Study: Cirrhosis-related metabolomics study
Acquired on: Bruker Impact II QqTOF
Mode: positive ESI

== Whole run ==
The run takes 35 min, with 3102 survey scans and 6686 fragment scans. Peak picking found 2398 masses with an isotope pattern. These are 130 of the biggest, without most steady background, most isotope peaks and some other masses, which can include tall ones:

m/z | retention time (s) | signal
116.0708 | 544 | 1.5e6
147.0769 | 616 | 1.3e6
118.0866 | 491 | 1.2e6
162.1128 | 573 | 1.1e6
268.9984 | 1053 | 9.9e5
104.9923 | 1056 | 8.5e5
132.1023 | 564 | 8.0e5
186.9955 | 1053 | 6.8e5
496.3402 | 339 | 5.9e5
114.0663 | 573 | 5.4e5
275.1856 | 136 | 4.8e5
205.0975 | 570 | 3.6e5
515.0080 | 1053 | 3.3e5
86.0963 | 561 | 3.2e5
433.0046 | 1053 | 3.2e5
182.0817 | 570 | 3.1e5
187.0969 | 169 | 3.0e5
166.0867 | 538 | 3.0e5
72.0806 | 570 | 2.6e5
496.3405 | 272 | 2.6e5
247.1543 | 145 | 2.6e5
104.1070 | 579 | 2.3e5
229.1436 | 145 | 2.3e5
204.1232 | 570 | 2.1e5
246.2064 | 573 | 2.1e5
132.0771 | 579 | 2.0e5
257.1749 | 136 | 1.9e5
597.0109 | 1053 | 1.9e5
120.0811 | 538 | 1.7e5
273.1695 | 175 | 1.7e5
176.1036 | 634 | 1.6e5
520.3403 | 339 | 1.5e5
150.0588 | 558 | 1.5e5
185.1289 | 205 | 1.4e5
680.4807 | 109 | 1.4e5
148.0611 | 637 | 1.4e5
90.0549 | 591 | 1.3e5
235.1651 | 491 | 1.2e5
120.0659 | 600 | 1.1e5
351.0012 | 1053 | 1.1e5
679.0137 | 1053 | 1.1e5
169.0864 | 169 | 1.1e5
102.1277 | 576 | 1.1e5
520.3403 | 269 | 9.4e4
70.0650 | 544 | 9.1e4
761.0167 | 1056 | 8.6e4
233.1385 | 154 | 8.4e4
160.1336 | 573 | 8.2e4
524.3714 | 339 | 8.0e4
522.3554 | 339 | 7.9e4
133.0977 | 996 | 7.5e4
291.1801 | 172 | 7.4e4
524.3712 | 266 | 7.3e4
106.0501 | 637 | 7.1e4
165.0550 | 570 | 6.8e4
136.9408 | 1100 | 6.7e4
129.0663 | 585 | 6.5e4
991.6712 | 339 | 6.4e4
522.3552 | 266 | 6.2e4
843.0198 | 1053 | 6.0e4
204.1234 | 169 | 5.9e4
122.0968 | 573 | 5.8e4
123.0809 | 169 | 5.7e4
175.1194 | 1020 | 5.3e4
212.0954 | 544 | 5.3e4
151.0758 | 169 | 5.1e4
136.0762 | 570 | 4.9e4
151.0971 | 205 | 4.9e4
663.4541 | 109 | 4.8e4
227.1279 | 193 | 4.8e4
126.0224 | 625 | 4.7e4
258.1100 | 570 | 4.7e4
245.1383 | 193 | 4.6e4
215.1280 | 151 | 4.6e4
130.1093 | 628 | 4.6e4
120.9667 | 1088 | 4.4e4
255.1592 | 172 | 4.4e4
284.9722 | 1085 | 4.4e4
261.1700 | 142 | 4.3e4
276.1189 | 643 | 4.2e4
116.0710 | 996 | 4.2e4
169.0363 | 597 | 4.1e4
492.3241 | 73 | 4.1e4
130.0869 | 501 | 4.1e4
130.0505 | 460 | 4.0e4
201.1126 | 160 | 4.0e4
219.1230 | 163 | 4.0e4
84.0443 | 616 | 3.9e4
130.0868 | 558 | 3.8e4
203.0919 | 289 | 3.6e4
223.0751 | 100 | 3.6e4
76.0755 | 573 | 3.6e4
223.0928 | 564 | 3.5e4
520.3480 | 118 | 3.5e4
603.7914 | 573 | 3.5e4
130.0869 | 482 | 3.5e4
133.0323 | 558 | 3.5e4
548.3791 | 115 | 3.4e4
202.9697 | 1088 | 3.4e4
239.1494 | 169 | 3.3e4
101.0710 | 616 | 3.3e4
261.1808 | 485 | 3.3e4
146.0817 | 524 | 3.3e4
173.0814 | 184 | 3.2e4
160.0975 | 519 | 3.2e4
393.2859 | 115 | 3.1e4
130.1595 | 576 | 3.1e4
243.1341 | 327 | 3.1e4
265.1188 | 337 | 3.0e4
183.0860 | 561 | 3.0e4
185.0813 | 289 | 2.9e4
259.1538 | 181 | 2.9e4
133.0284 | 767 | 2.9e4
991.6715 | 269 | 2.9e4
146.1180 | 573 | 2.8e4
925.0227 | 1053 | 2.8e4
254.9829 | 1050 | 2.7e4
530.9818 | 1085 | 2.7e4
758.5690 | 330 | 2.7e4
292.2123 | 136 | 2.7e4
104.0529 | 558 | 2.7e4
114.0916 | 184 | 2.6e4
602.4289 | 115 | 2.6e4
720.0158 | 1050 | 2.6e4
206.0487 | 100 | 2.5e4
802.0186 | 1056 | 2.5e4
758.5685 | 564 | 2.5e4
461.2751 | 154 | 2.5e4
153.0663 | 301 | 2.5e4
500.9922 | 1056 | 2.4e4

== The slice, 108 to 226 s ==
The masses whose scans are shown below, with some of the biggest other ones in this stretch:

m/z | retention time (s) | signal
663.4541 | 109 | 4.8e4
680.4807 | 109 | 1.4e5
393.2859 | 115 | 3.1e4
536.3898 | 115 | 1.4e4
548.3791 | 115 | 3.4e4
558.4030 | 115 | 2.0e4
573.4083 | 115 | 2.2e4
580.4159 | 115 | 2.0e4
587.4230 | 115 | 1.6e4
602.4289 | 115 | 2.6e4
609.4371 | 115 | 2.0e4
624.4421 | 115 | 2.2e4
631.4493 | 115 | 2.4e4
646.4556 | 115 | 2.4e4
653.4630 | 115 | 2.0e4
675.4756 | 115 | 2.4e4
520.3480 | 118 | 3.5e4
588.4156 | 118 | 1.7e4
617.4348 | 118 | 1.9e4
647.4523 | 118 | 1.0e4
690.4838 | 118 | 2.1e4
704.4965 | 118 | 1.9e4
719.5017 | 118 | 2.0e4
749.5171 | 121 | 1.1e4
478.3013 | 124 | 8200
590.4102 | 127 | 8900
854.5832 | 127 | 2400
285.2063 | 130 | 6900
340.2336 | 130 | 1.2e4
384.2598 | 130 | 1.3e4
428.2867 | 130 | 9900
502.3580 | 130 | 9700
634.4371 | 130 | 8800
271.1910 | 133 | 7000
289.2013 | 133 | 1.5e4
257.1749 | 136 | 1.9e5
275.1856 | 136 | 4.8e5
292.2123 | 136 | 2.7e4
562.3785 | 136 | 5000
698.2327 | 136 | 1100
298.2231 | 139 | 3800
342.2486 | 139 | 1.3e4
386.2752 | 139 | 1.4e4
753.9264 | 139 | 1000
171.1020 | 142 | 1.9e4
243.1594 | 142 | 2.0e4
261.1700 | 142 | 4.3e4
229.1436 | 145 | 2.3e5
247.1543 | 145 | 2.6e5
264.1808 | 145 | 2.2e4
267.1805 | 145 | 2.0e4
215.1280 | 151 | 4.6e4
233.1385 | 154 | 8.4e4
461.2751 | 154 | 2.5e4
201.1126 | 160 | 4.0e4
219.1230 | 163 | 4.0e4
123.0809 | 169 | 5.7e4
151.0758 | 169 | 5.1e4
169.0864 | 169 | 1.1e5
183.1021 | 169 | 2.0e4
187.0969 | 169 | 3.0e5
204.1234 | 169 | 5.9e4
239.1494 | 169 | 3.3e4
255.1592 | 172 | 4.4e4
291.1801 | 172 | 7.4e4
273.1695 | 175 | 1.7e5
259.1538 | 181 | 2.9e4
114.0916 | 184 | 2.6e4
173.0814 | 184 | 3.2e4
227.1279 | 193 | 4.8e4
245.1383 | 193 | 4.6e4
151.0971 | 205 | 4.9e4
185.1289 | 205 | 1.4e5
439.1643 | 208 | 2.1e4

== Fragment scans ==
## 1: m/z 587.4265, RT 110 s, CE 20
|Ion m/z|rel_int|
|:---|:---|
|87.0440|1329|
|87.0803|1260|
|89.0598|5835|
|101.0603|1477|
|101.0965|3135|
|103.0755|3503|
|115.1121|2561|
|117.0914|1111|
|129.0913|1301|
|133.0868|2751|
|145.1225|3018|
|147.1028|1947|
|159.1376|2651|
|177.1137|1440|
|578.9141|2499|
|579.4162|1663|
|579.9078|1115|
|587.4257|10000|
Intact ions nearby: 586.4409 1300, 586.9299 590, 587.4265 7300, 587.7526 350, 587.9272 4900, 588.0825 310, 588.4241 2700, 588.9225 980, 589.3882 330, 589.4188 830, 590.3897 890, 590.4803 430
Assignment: Likely multiply charged ion. This ion alone may not settle the call.

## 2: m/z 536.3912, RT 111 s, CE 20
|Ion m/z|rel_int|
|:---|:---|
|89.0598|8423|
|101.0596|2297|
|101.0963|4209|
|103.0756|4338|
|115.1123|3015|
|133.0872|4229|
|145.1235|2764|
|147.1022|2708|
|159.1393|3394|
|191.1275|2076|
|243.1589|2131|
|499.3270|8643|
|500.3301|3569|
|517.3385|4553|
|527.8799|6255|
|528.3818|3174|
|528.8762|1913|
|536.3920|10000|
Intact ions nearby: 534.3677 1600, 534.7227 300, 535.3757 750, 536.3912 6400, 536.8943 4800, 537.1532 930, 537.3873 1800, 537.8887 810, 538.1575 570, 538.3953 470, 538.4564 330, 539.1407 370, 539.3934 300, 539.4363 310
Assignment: Likely multiply charged ion. This ion alone may not settle the call.

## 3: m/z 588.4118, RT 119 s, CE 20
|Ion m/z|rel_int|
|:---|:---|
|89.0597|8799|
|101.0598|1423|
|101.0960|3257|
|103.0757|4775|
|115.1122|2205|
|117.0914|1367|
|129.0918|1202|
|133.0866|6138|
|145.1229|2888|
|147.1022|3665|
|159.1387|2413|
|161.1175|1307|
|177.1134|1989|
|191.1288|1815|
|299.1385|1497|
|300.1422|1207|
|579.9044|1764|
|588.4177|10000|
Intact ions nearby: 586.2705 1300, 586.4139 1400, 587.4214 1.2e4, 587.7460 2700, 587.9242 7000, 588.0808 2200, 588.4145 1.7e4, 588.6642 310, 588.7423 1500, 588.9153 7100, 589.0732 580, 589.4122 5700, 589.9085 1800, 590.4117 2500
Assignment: Likely multiply charged ion. This ion alone may not settle the call. The spectrum may be mixed.

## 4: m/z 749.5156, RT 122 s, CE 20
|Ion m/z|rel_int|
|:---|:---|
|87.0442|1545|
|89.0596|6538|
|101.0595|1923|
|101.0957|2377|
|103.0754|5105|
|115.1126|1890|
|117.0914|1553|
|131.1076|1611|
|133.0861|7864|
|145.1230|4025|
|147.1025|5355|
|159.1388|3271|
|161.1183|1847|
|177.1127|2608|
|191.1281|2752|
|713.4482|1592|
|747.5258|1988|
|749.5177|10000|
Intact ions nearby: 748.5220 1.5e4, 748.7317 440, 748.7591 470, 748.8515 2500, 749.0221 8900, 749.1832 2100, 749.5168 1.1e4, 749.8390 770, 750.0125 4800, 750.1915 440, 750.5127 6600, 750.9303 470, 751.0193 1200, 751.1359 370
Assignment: Small ions: 89.0596 C4H9O2+, 87.0442 C4H7O2+. Commonly read as 89.0596 (polyethylene glycol unit), though other structures fit. The spectrum may be mixed.

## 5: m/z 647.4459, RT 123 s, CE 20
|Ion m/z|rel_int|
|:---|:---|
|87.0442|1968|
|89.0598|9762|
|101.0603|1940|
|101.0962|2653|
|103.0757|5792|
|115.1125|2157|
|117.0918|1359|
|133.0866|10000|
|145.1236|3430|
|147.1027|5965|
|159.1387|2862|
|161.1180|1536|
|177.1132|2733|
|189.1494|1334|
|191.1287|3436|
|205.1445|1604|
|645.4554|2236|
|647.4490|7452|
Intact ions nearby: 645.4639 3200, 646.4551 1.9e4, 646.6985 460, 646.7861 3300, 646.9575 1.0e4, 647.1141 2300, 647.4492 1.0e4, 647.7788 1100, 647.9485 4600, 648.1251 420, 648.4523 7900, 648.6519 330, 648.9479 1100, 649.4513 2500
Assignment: Small ions: 89.0598 C4H9O2+, 87.0442 C4H7O2+. Commonly read as 89.0598 (polyethylene glycol unit), though other structures fit. The spectrum may be mixed.

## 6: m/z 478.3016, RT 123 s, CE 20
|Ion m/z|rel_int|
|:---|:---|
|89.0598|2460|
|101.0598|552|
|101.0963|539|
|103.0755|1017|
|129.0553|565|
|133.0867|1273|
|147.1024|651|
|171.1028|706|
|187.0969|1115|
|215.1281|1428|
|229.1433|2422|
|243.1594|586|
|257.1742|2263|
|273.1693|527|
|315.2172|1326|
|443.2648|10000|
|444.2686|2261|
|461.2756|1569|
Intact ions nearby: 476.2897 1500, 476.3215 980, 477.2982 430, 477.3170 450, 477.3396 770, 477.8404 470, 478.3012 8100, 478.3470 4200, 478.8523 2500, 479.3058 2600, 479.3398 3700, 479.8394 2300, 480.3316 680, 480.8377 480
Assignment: Best ion formula, uncertain: C23H44NO9+. The call may need more than this one scan.
Peaks:
  89.0598: C4H9O2+
  101.0598: C5H9O2+
  101.0963: C6H13O+
  103.0755: C5H11O2+
  129.0553: C6H9O3+
  133.0867: C6H13O3+
  147.1024: C7H15O3+
  171.1028: C9H15O3+
  187.0969: C9H15O4+
  215.1281: C11H19O4+
  229.1433: C12H21O4+
  243.1594: C13H23O4+
  257.1742: C14H25O4+
  273.1693: C14H25O5+
  315.2172: C17H31O5+
  443.2648: C23H39O8+ (H2O + NH3 lost)
  461.2756: C23H41O9+ (NH3 lost)

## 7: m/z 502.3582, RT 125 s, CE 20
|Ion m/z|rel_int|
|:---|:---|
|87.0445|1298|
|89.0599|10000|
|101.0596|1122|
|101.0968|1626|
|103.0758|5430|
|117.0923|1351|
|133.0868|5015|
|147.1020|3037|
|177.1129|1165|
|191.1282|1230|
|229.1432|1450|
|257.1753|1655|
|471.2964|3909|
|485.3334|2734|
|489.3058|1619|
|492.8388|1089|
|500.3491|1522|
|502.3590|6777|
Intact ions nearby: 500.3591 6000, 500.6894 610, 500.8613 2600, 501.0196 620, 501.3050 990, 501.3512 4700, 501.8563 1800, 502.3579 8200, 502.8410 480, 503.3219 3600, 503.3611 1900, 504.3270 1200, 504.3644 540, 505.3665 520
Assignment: Ion C23H52NO10+, likely [M+NH4]+ of C23H48O10; structure open.
Peaks:
  87.0445: C4H7O2+
  89.0599: C4H9O2+
  101.0596: C5H9O2+
  101.0968: C6H13O+
  103.0758: C5H11O2+
  117.0923: C6H13O2+
  133.0868: C6H13O3+
  147.1020: C7H15O3+
  177.1129: C8H17O4+
  191.1282: C9H19O4+
  229.1432: C12H21O4+
  257.1753: C14H25O4+
  485.3334: C23H49O10+ (NH3 lost)
  502.3590: precursor
Ranked candidates for C23H48O10 [M+NH4]+:
  CCCCOCCOCCOCCOCCOCCOCCOCCOCCOCCOC (0.18)
  something else (0.82)

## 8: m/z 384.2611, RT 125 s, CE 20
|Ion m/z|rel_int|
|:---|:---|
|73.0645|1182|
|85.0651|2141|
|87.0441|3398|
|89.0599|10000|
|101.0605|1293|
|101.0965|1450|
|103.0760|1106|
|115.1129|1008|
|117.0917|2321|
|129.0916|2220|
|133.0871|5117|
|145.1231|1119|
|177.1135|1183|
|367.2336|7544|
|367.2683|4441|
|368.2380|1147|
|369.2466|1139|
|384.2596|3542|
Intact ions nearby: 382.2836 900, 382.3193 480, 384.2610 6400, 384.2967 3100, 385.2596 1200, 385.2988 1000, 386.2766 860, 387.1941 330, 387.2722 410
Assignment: Tentatively C=CCOCCOCCOCCOCCOCCOCCOCCO (C17H34O8, [M+NH4]+). Class: Organooxygen compounds.
Peaks:
  73.0645: C4H9O+
  85.0651: C5H9O+
  87.0441: C4H7O2+
  89.0599: C4H9O2+
  101.0605: C5H9O2+
  101.0965: C6H13O+
  103.0760: C5H11O2+
  115.1129: C7H15O+
  117.0917: C6H13O2+
  129.0916: C7H13O2+
  133.0871: C6H13O3+
  145.1231: C8H17O2+
  177.1135: C8H17O4+
  367.2336: C17H35O8+ (NH3 lost)
  384.2596: precursor
Ranked candidates for C17H34O8 [M+NH4]+:
  C=CCOCCOCCOCCOCCOCCOCCOCCO (0.59)
  C=C(C)OCCOCCOCCOCCOCCOCCOCCO (0.07)
  something else (0.34)

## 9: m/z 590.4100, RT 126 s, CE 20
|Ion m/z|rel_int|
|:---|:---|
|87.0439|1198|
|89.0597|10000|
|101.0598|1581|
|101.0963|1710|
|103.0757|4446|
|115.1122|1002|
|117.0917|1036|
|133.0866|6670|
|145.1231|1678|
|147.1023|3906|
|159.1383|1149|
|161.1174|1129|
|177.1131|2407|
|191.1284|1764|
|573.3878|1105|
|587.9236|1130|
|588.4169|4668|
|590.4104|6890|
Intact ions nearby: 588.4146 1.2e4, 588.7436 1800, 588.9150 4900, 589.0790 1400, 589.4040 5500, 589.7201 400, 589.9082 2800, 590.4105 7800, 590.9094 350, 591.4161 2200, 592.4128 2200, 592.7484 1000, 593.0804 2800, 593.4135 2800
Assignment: Ion C27H60NO12+, likely [M+NH4]+ of C27H56O12; structure open.
Peaks:
  87.0439: C4H7O2+
  89.0597: C4H9O2+
  101.0598: C5H9O2+
  101.0963: C6H13O+
  103.0757: C5H11O2+
  115.1122: C7H15O+
  117.0917: C6H13O2+
  133.0866: C6H13O3+
  145.1231: C8H17O2+
  147.1023: C7H15O3+
  159.1383: C9H19O2+
  161.1174: C8H17O3+
  177.1131: C8H17O4+
  191.1284: C9H19O4+
  573.3878: C27H57O12+ (NH3 lost)
  590.4104: precursor

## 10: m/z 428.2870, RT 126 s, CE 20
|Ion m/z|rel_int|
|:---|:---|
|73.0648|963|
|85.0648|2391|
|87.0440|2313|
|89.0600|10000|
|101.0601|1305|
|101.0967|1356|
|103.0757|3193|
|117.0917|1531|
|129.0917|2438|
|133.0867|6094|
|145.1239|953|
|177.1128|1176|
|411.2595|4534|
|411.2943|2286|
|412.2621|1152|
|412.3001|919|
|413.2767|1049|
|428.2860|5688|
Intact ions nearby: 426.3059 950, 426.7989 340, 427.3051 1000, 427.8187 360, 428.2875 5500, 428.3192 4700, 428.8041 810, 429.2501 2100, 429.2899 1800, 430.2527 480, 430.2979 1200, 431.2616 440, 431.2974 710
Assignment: Tentatively C=CCOCCOCCOCCOCCOCCOCCOCCOCCO (C19H38O9, [M+NH4]+). Class: Organooxygen compounds. The spectrum may be mixed.
Peaks:
  73.0648: C4H9O+
  85.0648: C5H9O+
  87.0440: C4H7O2+
  89.0600: C4H9O2+
  101.0601: C5H9O2+
  101.0967: C6H13O+
  103.0757: C5H11O2+
  117.0917: C6H13O2+
  129.0917: C7H13O2+
  133.0867: C6H13O3+
  145.1239: C8H17O2+
  177.1128: C8H17O4+
  411.2595: C19H39O9+ (NH3 lost)
  428.2860: precursor
Ranked candidates for C19H38O9 [M+NH4]+:
  C=CCOCCOCCOCCOCCOCCOCCOCCOCCO (0.56)
  C=C(C)OCCOCCOCCOCCOCCOCCOCCOCCO (0.05)
  something else (0.39)

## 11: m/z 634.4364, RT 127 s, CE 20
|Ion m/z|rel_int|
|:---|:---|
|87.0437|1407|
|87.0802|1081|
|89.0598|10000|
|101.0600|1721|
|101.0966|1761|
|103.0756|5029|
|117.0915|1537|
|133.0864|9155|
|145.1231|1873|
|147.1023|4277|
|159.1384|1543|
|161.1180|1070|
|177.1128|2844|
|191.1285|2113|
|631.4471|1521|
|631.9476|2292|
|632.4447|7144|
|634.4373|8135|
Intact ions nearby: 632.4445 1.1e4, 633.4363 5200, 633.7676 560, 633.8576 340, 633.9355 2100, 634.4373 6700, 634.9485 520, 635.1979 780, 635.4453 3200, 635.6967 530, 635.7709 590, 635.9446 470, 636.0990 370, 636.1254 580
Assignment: Ion C29H64NO13+, likely [M+NH4]+ of C29H60O13; structure open. Class: Organooxygen compounds.
Peaks:
  87.0437: C4H7O2+
  87.0802: C5H11O+
  89.0598: C4H9O2+
  101.0600: C5H9O2+
  101.0966: C6H13O+
  103.0756: C5H11O2+
  117.0915: C6H13O2+
  133.0864: C6H13O3+
  145.1231: C8H17O2+
  147.1023: C7H15O3+
  159.1384: C9H19O2+
  161.1180: C8H17O3+
  177.1128: C8H17O4+
  191.1285: C9H19O4+
  634.4373: precursor

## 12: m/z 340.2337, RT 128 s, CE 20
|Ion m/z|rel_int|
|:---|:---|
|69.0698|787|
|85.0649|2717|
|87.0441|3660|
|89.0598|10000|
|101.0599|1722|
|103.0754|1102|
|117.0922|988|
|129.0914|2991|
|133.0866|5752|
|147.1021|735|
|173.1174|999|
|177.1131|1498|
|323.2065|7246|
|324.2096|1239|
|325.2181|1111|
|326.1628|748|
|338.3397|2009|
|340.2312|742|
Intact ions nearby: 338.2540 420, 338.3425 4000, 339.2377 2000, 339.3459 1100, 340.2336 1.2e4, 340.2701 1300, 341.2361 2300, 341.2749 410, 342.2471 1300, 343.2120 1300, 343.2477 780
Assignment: Tentatively C=CCOCCOCCOCCOCCOCCOCCO (C15H30O7, [M+NH4]+).
Peaks:
  69.0698: C5H9+
  85.0649: C5H9O+
  87.0441: C4H7O2+
  89.0598: C4H9O2+
  101.0599: C5H9O2+
  103.0754: C5H11O2+
  117.0922: C6H13O2+
  129.0914: C7H13O2+
  133.0866: C6H13O3+
  147.1021: C7H15O3+
  173.1174: C9H17O3+
  177.1131: C8H17O4+
  323.2065: C15H31O7+ (NH3 lost)
  340.2312: precursor
Ranked candidates for C15H30O7 [M+NH4]+:
  C=CCOCCOCCOCCOCCOCCOCCO (0.52)
  C=C(C)OCCOCCOCCOCCOCCOCCO (0.04)
  something else (0.44)

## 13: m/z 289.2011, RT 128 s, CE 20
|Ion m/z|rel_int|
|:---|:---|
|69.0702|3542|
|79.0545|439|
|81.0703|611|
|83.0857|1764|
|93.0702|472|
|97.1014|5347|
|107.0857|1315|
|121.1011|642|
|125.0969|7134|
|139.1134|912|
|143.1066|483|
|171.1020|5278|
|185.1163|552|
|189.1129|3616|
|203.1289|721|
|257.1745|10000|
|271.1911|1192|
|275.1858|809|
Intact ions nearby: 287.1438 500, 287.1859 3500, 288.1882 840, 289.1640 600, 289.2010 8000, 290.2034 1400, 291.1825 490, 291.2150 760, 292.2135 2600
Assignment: Ion C15H29O5+, likely [M+H]+ of C15H28O5; structure open.
Peaks:
  69.0702: C5H9+
  79.0545: C6H7+
  81.0703: C6H9+
  83.0857: C6H11+
  93.0702: C7H9+
  97.1014: C7H13+
  107.0857: C8H11+
  121.1011: C9H13+
  125.0969: C8H13O+
  139.1134: C9H15O+
  143.1066: C8H15O2+
  171.1020: C9H15O3+
  185.1163: C10H17O3+
  189.1129: C9H17O4+
  203.1289: C10H19O4+ (C5H10O lost)
  257.1745: C14H25O4+ (CH4O lost)
  271.1911: C15H27O4+ (H2O lost)
  275.1858: C14H27O5+ (CH2 lost)
Ranked candidates for C15H28O5 [M+H]+:
  neopentyl glycol sebacate, CC(C)(CO)COC(=O)CCCCCCCCC(=O)O (0.08)
  9-(6-hydroxyhexoxy)-9-oxononanoic acid, O=C(O)CCCCCCCC(=O)OCCCCCCO (0.08)
  something else (0.84)

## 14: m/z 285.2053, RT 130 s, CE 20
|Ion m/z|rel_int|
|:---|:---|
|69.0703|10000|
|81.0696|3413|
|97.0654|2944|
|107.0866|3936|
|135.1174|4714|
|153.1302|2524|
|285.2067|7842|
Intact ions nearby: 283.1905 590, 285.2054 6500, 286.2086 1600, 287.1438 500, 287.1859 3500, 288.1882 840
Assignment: Composition C16H29O4+; not identified further.
Peaks:
  69.0703: C5H9+
  81.0696: C6H9+
  97.0654: C6H9O+
  107.0866: C8H11+
  135.1174: C10H15+
  285.2067: precursor
Ranked candidates for C16H28O4 [M+H]+:
  1,7-dioxacyclooctadecane-8,18-dione, O=C1CCCCCCCCCC(=O)OCCCCCO1 (0.38)
  3,3-dimethyl-1,5-dioxacyclohexadecane-6,16-dione, CC1(C)COC(=O)CCCCCCCCCC(=O)OC1 (0.24)
  something else (0.38)

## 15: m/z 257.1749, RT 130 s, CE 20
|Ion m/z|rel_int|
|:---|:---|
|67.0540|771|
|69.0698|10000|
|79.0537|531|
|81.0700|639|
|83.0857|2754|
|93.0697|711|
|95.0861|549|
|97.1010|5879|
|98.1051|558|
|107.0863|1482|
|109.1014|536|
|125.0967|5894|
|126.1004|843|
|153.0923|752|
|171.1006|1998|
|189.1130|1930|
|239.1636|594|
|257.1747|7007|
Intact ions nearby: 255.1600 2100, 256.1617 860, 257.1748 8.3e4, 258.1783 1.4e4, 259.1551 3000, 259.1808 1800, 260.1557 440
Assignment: Composition C14H25O4+; not identified further.
Peaks:
  67.0540: C5H7+
  69.0698: C5H9+
  79.0537: C6H7+
  81.0700: C6H9+
  83.0857: C6H11+
  93.0697: C7H9+
  95.0861: C7H11+
  97.1010: C7H13+
  107.0863: C8H11+
  109.1014: C8H13+
  125.0967: C8H13O+
  153.0923: C9H13O2+
  171.1006: C9H15O3+ (C5H10O lost)
  189.1130: C9H17O4+ (C5H8 lost)
  239.1636: C14H23O3+ (H2O lost)
  257.1747: precursor

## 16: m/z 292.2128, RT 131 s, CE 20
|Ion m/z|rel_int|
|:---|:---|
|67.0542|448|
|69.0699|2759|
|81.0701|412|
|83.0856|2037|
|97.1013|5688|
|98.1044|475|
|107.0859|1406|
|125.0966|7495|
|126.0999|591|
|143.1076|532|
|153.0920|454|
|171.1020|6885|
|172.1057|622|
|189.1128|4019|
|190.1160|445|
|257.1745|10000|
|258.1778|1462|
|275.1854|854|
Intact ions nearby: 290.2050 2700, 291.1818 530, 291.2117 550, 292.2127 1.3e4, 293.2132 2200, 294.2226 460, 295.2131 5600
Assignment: Tentatively neopentyl glycol azelate, CC(C)(CO)COC(=O)CCCCCCCC(=O)O (C14H26O5, [M+NH4]+). Class: Hydroxy acids and derivatives.
Peaks:
  67.0542: C5H7+
  69.0699: C5H9+
  81.0701: C6H9+
  83.0856: C6H11+
  97.1013: C7H13+
  107.0859: C8H11+
  125.0966: C8H13O+
  143.1076: C8H15O2+
  153.0920: C9H13O2+
  189.1128: C9H17O4+
  257.1745: C14H25O4+ (H2O + NH3 lost)
  275.1854: C14H27O5+ (NH3 lost)
Ranked candidates for C14H26O5 [M+NH4]+:
  neopentyl glycol azelate, CC(C)(CO)COC(=O)CCCCCCCC(=O)O (0.54)
  9-(5-hydroxypentoxy)-9-oxononanoic acid, O=C(O)CCCCCCCC(=O)OCCCCCO (0.04)
  something else (0.42)

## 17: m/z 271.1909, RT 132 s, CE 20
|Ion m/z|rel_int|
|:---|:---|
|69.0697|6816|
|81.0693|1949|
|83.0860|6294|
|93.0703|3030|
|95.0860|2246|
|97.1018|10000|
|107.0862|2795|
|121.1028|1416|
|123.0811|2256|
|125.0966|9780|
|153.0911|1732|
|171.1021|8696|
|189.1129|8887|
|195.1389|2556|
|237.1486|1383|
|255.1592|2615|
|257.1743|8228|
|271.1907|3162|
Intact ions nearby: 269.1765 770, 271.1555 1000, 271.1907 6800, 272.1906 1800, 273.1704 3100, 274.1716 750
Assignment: Comes out with scan 13, and together they fit one molecule, C15H28O5, as [M+H]+ there and [M+H-H2O]+ here. That would make the ion C15H27O4+.
Peaks:
  69.0697: C5H9+
  81.0693: C6H9+
  83.0860: C6H11+
  93.0703: C7H9+
  95.0860: C7H11+
  97.1018: C7H13+
  107.0862: C8H11+
  121.1028: C9H13+
  123.0811: C8H11O+
  125.0966: C8H13O+
  153.0911: C9H13O2+
  171.1021: C9H15O3+
  189.1129: C9H17O4+ (C6H10 lost)
  195.1389: C12H19O2+ (C3H8O2 lost)
  237.1486: C14H21O3+
  255.1592: C14H23O4+ (CH4 lost)
  257.1743: C14H25O4+ (CH2 lost)
  271.1907: precursor
Ranked candidates for C15H26O4 [M+H]+:
  CCC=CCCOC(=O)CCCCCCCC(=O)O (in silico) (0.12)
  1,8-dioxacycloheptadecane-9,17-dione, O=C1CCCCCCCC(=O)OCCCCCCO1 (0.08)
  2-methyl-1,4-dioxacyclohexadecane-5,16-dione, CC1COC(=O)CCCCCCCCCCC(=O)O1 (0.04)
  10-(3-methylbut-2-enoxy)-10-oxodecanoic acid, CC(C)=CCOC(=O)CCCCCCCCC(=O)O (0.03)
  something else (0.73)

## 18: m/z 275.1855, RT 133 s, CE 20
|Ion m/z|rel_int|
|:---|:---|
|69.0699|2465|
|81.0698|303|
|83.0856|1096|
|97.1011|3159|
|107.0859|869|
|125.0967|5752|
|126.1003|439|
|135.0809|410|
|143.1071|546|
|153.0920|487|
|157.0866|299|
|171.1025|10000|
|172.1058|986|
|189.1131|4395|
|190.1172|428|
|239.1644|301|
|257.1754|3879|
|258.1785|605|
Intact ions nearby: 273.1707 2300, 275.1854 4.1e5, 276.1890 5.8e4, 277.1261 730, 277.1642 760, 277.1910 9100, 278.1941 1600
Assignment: Appears at about the same time as scan 16, and the two masses fit one molecule, C14H26O5, as [M+NH4]+ there and [M+H]+ here. That would make the ion C14H27O5+.
Peaks:
  69.0699: C5H9+
  83.0856: C6H11+
  97.1011: C7H13+
  107.0859: C8H11+
  125.0967: C8H13O+
  135.0809: C9H11O+
  143.1071: C8H15O2+
  171.1025: C9H15O3+
  189.1131: C9H17O4+ (C5H10O lost)
  257.1754: C14H25O4+ (H2O lost)

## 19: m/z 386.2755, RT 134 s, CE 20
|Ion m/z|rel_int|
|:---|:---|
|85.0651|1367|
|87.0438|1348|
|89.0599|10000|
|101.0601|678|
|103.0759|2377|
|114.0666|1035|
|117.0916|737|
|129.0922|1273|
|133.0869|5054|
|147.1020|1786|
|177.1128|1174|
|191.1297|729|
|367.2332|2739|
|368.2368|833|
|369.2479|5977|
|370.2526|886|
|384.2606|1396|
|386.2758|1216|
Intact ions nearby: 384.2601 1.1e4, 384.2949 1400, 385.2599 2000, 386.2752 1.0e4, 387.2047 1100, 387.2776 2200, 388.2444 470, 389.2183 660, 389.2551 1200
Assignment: Ion C17H40NO8+, likely [M+NH4]+ of C17H36O8; structure open. Class: Organooxygen compounds.
Peaks:
  85.0651: C5H9O+
  87.0438: C4H7O2+
  89.0599: C4H9O2+
  101.0601: C5H9O2+
  103.0759: C5H11O2+
  117.0916: C6H13O2+
  129.0922: C7H13O2+
  133.0869: C6H13O3+
  147.1020: C7H15O3+
  177.1128: C8H17O4+
  191.1297: C9H19O4+
  369.2479: C17H37O8+ (NH3 lost)
  386.2758: precursor

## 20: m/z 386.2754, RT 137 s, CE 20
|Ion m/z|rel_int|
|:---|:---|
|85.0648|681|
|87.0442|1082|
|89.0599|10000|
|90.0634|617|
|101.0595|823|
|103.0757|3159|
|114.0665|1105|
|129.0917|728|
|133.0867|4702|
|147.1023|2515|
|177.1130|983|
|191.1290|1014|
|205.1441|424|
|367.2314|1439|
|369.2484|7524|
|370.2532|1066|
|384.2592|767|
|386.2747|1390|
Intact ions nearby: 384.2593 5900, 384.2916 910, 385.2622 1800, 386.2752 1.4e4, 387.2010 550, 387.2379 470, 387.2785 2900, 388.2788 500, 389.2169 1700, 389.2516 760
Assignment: Ion C17H40NO8+, likely [M+NH4]+ of C17H36O8; structure open. Class: Organooxygen compounds.
Peaks:
  85.0648: C5H9O+
  87.0442: C4H7O2+
  89.0599: C4H9O2+
  101.0595: C5H9O2+
  103.0757: C5H11O2+
  129.0917: C7H13O2+
  133.0867: C6H13O3+
  147.1023: C7H15O3+
  177.1130: C8H17O4+
  191.1290: C9H19O4+
  205.1441: C10H21O4+
  369.2484: C17H37O8+ (NH3 lost)
  386.2747: precursor

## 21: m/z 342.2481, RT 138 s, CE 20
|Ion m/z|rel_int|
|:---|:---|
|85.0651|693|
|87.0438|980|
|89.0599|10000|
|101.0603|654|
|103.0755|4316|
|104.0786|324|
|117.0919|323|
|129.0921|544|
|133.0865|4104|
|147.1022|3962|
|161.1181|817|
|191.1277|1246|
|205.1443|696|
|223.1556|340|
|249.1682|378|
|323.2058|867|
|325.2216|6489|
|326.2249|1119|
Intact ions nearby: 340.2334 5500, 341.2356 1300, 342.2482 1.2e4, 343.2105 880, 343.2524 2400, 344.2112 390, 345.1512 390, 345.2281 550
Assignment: Ion C15H36NO7+, likely [M+NH4]+ of C15H32O7; structure open. Class: Organooxygen compounds.
Peaks:
  85.0651: C5H9O+
  87.0438: C4H7O2+
  89.0599: C4H9O2+
  101.0603: C5H9O2+
  103.0755: C5H11O2+
  129.0921: C7H13O2+
  133.0865: C6H13O3+
  147.1022: C7H15O3+
  161.1181: C8H17O3+
  325.2216: C15H33O7+ (NH3 lost)

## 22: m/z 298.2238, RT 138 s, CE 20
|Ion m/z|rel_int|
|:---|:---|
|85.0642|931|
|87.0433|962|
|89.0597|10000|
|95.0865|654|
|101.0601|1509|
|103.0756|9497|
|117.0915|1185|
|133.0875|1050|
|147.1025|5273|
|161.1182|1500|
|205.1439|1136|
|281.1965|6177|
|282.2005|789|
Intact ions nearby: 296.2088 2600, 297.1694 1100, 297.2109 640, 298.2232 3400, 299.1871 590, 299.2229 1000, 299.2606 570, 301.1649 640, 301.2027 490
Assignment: Ion C13H32NO6+, likely [M+NH4]+ of C13H28O6; structure open. Class: Organooxygen compounds.
Peaks:
  85.0642: C5H9O+
  87.0433: C4H7O2+
  89.0597: C4H9O2+
  95.0865: C7H11+
  101.0601: C5H9O2+
  103.0756: C5H11O2+
  117.0915: C6H13O2+
  133.0875: C6H13O3+
  147.1025: C7H15O3+
  161.1182: C8H17O3+
  205.1439: C10H21O4+
  281.1965: C13H29O6+ (NH3 lost)
Ranked candidates for C13H28O6 [M+NH4]+:
  OCCCOCCCOCCCOCCOCCO (in silico) (0.09)
  OCCCOCC(COCCCO)COCCCO (0.03)
  COCCOCCCOCCOCCOCCOC (in silico) (0.03)
  OCCCOCCCOCCOCCOCCCO (in silico) (0.03)
  something else (0.82)

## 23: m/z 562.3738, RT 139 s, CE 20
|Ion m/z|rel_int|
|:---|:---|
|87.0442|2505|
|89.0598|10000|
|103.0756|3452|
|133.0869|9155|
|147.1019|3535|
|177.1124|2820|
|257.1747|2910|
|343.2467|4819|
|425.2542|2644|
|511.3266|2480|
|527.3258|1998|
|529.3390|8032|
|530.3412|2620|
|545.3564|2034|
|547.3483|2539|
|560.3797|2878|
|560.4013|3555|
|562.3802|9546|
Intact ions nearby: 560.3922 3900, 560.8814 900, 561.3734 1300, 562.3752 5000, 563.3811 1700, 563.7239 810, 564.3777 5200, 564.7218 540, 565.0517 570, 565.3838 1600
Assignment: Small ions: 89.0598 C4H9O2+, 87.0442 C4H7O2+. Commonly read as 89.0598 (polyethylene glycol unit), though other structures fit. Tentative formulas, best first: C32H52NO7+, score 0.35.

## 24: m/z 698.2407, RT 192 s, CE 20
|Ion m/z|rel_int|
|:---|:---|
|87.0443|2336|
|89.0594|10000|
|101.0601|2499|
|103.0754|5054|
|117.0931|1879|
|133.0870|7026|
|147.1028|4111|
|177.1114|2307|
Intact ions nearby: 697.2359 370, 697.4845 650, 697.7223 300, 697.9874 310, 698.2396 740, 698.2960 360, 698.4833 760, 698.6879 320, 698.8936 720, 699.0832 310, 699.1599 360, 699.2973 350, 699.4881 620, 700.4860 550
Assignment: Small ions: 89.0594 C4H9O2+, 87.0443 C4H7O2+. Commonly read as 89.0594 (polyethylene glycol unit), though other structures fit. Tentative formulas, best first: C42H36NO9+, score 0.10. The spectrum may be mixed.

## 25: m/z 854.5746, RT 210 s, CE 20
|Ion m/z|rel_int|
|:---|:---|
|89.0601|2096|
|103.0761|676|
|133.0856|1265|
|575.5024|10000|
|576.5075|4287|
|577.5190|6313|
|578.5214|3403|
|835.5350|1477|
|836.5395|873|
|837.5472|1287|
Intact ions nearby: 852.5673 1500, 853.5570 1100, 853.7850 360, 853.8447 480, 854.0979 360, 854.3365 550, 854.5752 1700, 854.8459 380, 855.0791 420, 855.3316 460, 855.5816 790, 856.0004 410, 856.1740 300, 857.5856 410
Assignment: Best ion formula, uncertain: C43H85NO13P+. This scan alone may not settle the call. The spectrum may be mixed.
Peaks:
  89.0601: C4H9O2+
  103.0761: C5H11O2+
  133.0856: C6H13O3+
  575.5024: C37H67O4+
  577.5190: C37H69O4+
  837.5472: C43H82O13P+ (NH3 lost)

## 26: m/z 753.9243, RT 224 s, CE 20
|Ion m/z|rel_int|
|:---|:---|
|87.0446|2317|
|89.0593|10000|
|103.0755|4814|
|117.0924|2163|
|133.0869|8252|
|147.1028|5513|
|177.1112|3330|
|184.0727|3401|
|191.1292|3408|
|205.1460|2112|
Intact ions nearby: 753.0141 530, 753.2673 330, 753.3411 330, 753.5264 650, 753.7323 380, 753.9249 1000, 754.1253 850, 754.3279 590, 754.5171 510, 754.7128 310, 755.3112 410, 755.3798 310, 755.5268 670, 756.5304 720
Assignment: Small ions: 89.0593 C4H9O2+, 87.0446 C4H7O2+. Commonly read as 89.0593 (polyethylene glycol unit), though other structures fit. The spectrum may be mixed.

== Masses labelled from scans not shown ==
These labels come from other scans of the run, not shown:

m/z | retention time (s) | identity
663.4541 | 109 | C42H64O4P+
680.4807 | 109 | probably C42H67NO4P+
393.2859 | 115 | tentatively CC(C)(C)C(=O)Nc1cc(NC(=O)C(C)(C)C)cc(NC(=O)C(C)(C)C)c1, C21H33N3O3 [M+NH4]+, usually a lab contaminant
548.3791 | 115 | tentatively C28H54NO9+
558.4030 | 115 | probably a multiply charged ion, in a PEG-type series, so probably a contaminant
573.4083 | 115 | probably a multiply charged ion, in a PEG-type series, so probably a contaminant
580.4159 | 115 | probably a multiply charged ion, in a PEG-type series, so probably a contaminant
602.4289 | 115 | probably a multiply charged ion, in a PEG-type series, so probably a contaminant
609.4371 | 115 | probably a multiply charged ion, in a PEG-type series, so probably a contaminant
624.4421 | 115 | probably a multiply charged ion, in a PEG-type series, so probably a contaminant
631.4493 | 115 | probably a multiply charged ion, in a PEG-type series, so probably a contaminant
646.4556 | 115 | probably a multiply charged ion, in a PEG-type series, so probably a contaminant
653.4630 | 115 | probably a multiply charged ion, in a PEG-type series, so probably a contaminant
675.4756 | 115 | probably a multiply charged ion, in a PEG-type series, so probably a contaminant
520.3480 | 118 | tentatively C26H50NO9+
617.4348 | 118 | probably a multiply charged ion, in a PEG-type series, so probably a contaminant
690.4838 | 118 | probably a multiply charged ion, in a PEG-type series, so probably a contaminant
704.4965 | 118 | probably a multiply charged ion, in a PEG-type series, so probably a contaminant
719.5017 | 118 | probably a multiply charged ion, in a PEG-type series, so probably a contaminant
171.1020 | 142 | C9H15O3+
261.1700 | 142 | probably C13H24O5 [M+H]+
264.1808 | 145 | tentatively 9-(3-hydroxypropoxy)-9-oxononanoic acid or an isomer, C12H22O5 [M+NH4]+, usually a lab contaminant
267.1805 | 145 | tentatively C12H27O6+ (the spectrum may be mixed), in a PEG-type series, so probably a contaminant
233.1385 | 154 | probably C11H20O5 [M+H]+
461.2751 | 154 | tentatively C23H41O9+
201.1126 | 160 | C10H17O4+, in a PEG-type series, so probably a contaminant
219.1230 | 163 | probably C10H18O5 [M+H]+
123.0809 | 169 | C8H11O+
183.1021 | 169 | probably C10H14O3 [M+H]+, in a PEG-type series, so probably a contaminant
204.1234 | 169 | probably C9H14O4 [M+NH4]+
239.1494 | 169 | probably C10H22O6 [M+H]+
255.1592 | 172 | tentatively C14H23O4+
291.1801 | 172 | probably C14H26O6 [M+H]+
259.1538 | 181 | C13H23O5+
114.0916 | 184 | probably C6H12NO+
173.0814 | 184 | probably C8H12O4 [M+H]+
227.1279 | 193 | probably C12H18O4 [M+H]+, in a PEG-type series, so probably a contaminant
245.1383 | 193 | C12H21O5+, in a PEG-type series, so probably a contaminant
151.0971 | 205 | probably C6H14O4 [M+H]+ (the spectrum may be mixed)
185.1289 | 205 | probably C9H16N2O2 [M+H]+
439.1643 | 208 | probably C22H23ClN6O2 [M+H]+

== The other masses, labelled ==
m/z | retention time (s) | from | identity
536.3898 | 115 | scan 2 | probably a multiply charged ion, in a PEG-type series, so probably a contaminant
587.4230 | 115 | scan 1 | probably a multiply charged ion, in a PEG-type series, so probably a contaminant
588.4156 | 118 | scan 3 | probably a multiply charged ion, in a PEG-type series, so probably a contaminant
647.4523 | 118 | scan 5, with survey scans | probably an isotope peak of 646.4556
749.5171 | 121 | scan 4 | unknown
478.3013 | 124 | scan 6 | tentatively C23H44NO9+
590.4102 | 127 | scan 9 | probably C27H56O12 [M+NH4]+, in a PEG-type series, so probably a contaminant
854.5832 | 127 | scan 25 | tentatively C43H85NO13P+ (the spectrum may be mixed)
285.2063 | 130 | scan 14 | C16H29O4+
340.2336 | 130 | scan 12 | tentatively C=CCOCCOCCOCCOCCOCCOCCO, C15H30O7 [M+NH4]+, usually a lab contaminant
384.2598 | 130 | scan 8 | tentatively C=CCOCCOCCOCCOCCOCCOCCOCCO, C17H34O8 [M+NH4]+, usually a lab contaminant
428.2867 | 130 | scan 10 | tentatively C=CCOCCOCCOCCOCCOCCOCCOCCOCCO, C19H38O9 [M+NH4]+ (the spectrum may be mixed), usually a lab contaminant
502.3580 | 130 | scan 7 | probably C23H48O10 [M+NH4]+, in a PEG-type series, so probably a contaminant
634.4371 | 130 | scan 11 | probably C29H60O13 [M+NH4]+, in a PEG-type series, so probably a contaminant
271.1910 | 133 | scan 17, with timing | probably [M+H-H2O]+ of the molecule that gives 289.2013 (C15H28O5)
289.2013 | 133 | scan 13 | probably C15H28O5 [M+H]+
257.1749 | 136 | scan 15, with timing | probably [M+H-H2O]+ of the molecule that gives 292.2123 (tentatively neopentyl glycol azelate), usually a lab contaminant
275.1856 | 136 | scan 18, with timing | probably [M+H]+ of the molecule that gives 292.2123 (tentatively neopentyl glycol azelate), usually a lab contaminant
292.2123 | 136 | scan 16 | tentatively neopentyl glycol azelate, C14H26O5 [M+NH4]+, usually a lab contaminant
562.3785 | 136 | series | probably a PEG-type polymer or detergent, in a series 44.026 Da apart in neutral mass
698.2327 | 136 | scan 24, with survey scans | probably an isotope peak of 697.2399
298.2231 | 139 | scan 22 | probably C13H28O6 [M+NH4]+, in a PEG-type series, so probably a contaminant
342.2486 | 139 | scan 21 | probably C15H32O7 [M+NH4]+, in a PEG-type series, so probably a contaminant
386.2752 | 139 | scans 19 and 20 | probably C17H36O8 [M+NH4]+, in a PEG-type series, so probably a contaminant
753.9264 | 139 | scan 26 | unknown
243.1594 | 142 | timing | probably [M+H-H2O]+ of the molecule that gives 261.1700 (C13H24O5)
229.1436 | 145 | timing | probably [M+H-H2O]+ of the molecule that gives 264.1808 (tentatively 9-(3-hydroxypropoxy)-9-oxononanoic acid or an isomer), usually a lab contaminant
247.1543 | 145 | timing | probably [M+H]+ of the molecule that gives 264.1808 (tentatively 9-(3-hydroxypropoxy)-9-oxononanoic acid or an isomer), usually a lab contaminant
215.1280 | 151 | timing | probably [M+H-H2O]+ of the molecule that gives 233.1385 (C11H20O5)
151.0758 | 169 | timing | probably [M+H-2H2O]+ of the molecule that gives 204.1234 (C9H14O4)
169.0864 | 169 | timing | probably [M+H-H2O]+ of the molecule that gives 204.1234 (C9H14O4)
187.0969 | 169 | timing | probably [M+H]+ of the molecule that gives 204.1234 (C9H14O4)
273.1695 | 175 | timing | probably [M+H-H2O]+ of the molecule that gives 291.1801 (C14H26O6)

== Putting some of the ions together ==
- At 133 s, 2 masses probably come from one molecule, C15H28O5: 289.2013 [M+H]+ and 271.1910 [M+H-H2O]+.
- At 136 s, 3 masses probably come from one molecule, tentatively neopentyl glycol azelate (C14H26O5), usually a lab contaminant: 292.2123 [M+NH4]+, 275.1856 [M+H]+ and 257.1749 [M+H-H2O]+.
- At 142 s, 2 masses probably come from one molecule, C13H24O5: 261.1700 [M+H]+ and 243.1594 [M+H-H2O]+.
- At 145 s, 3 masses probably come from one molecule, tentatively 9-(3-hydroxypropoxy)-9-oxononanoic acid or an isomer (C12H22O5), usually a lab contaminant: 264.1808 [M+NH4]+, 247.1543 [M+H]+ and 229.1436 [M+H-H2O]+.
- At 154 s, 2 masses probably come from one molecule, C11H20O5: 233.1385 [M+H]+ and 215.1280 [M+H-H2O]+.
- At 169 s, 4 masses probably come from one molecule, C9H14O4: 204.1234 [M+NH4]+, 187.0969 [M+H]+, 169.0864 [M+H-H2O]+ and 151.0758 [M+H-2H2O]+.
- At 172 s, 2 masses probably come from one molecule, C14H26O6: 291.1801 [M+H]+ and 273.1695 [M+H-H2O]+.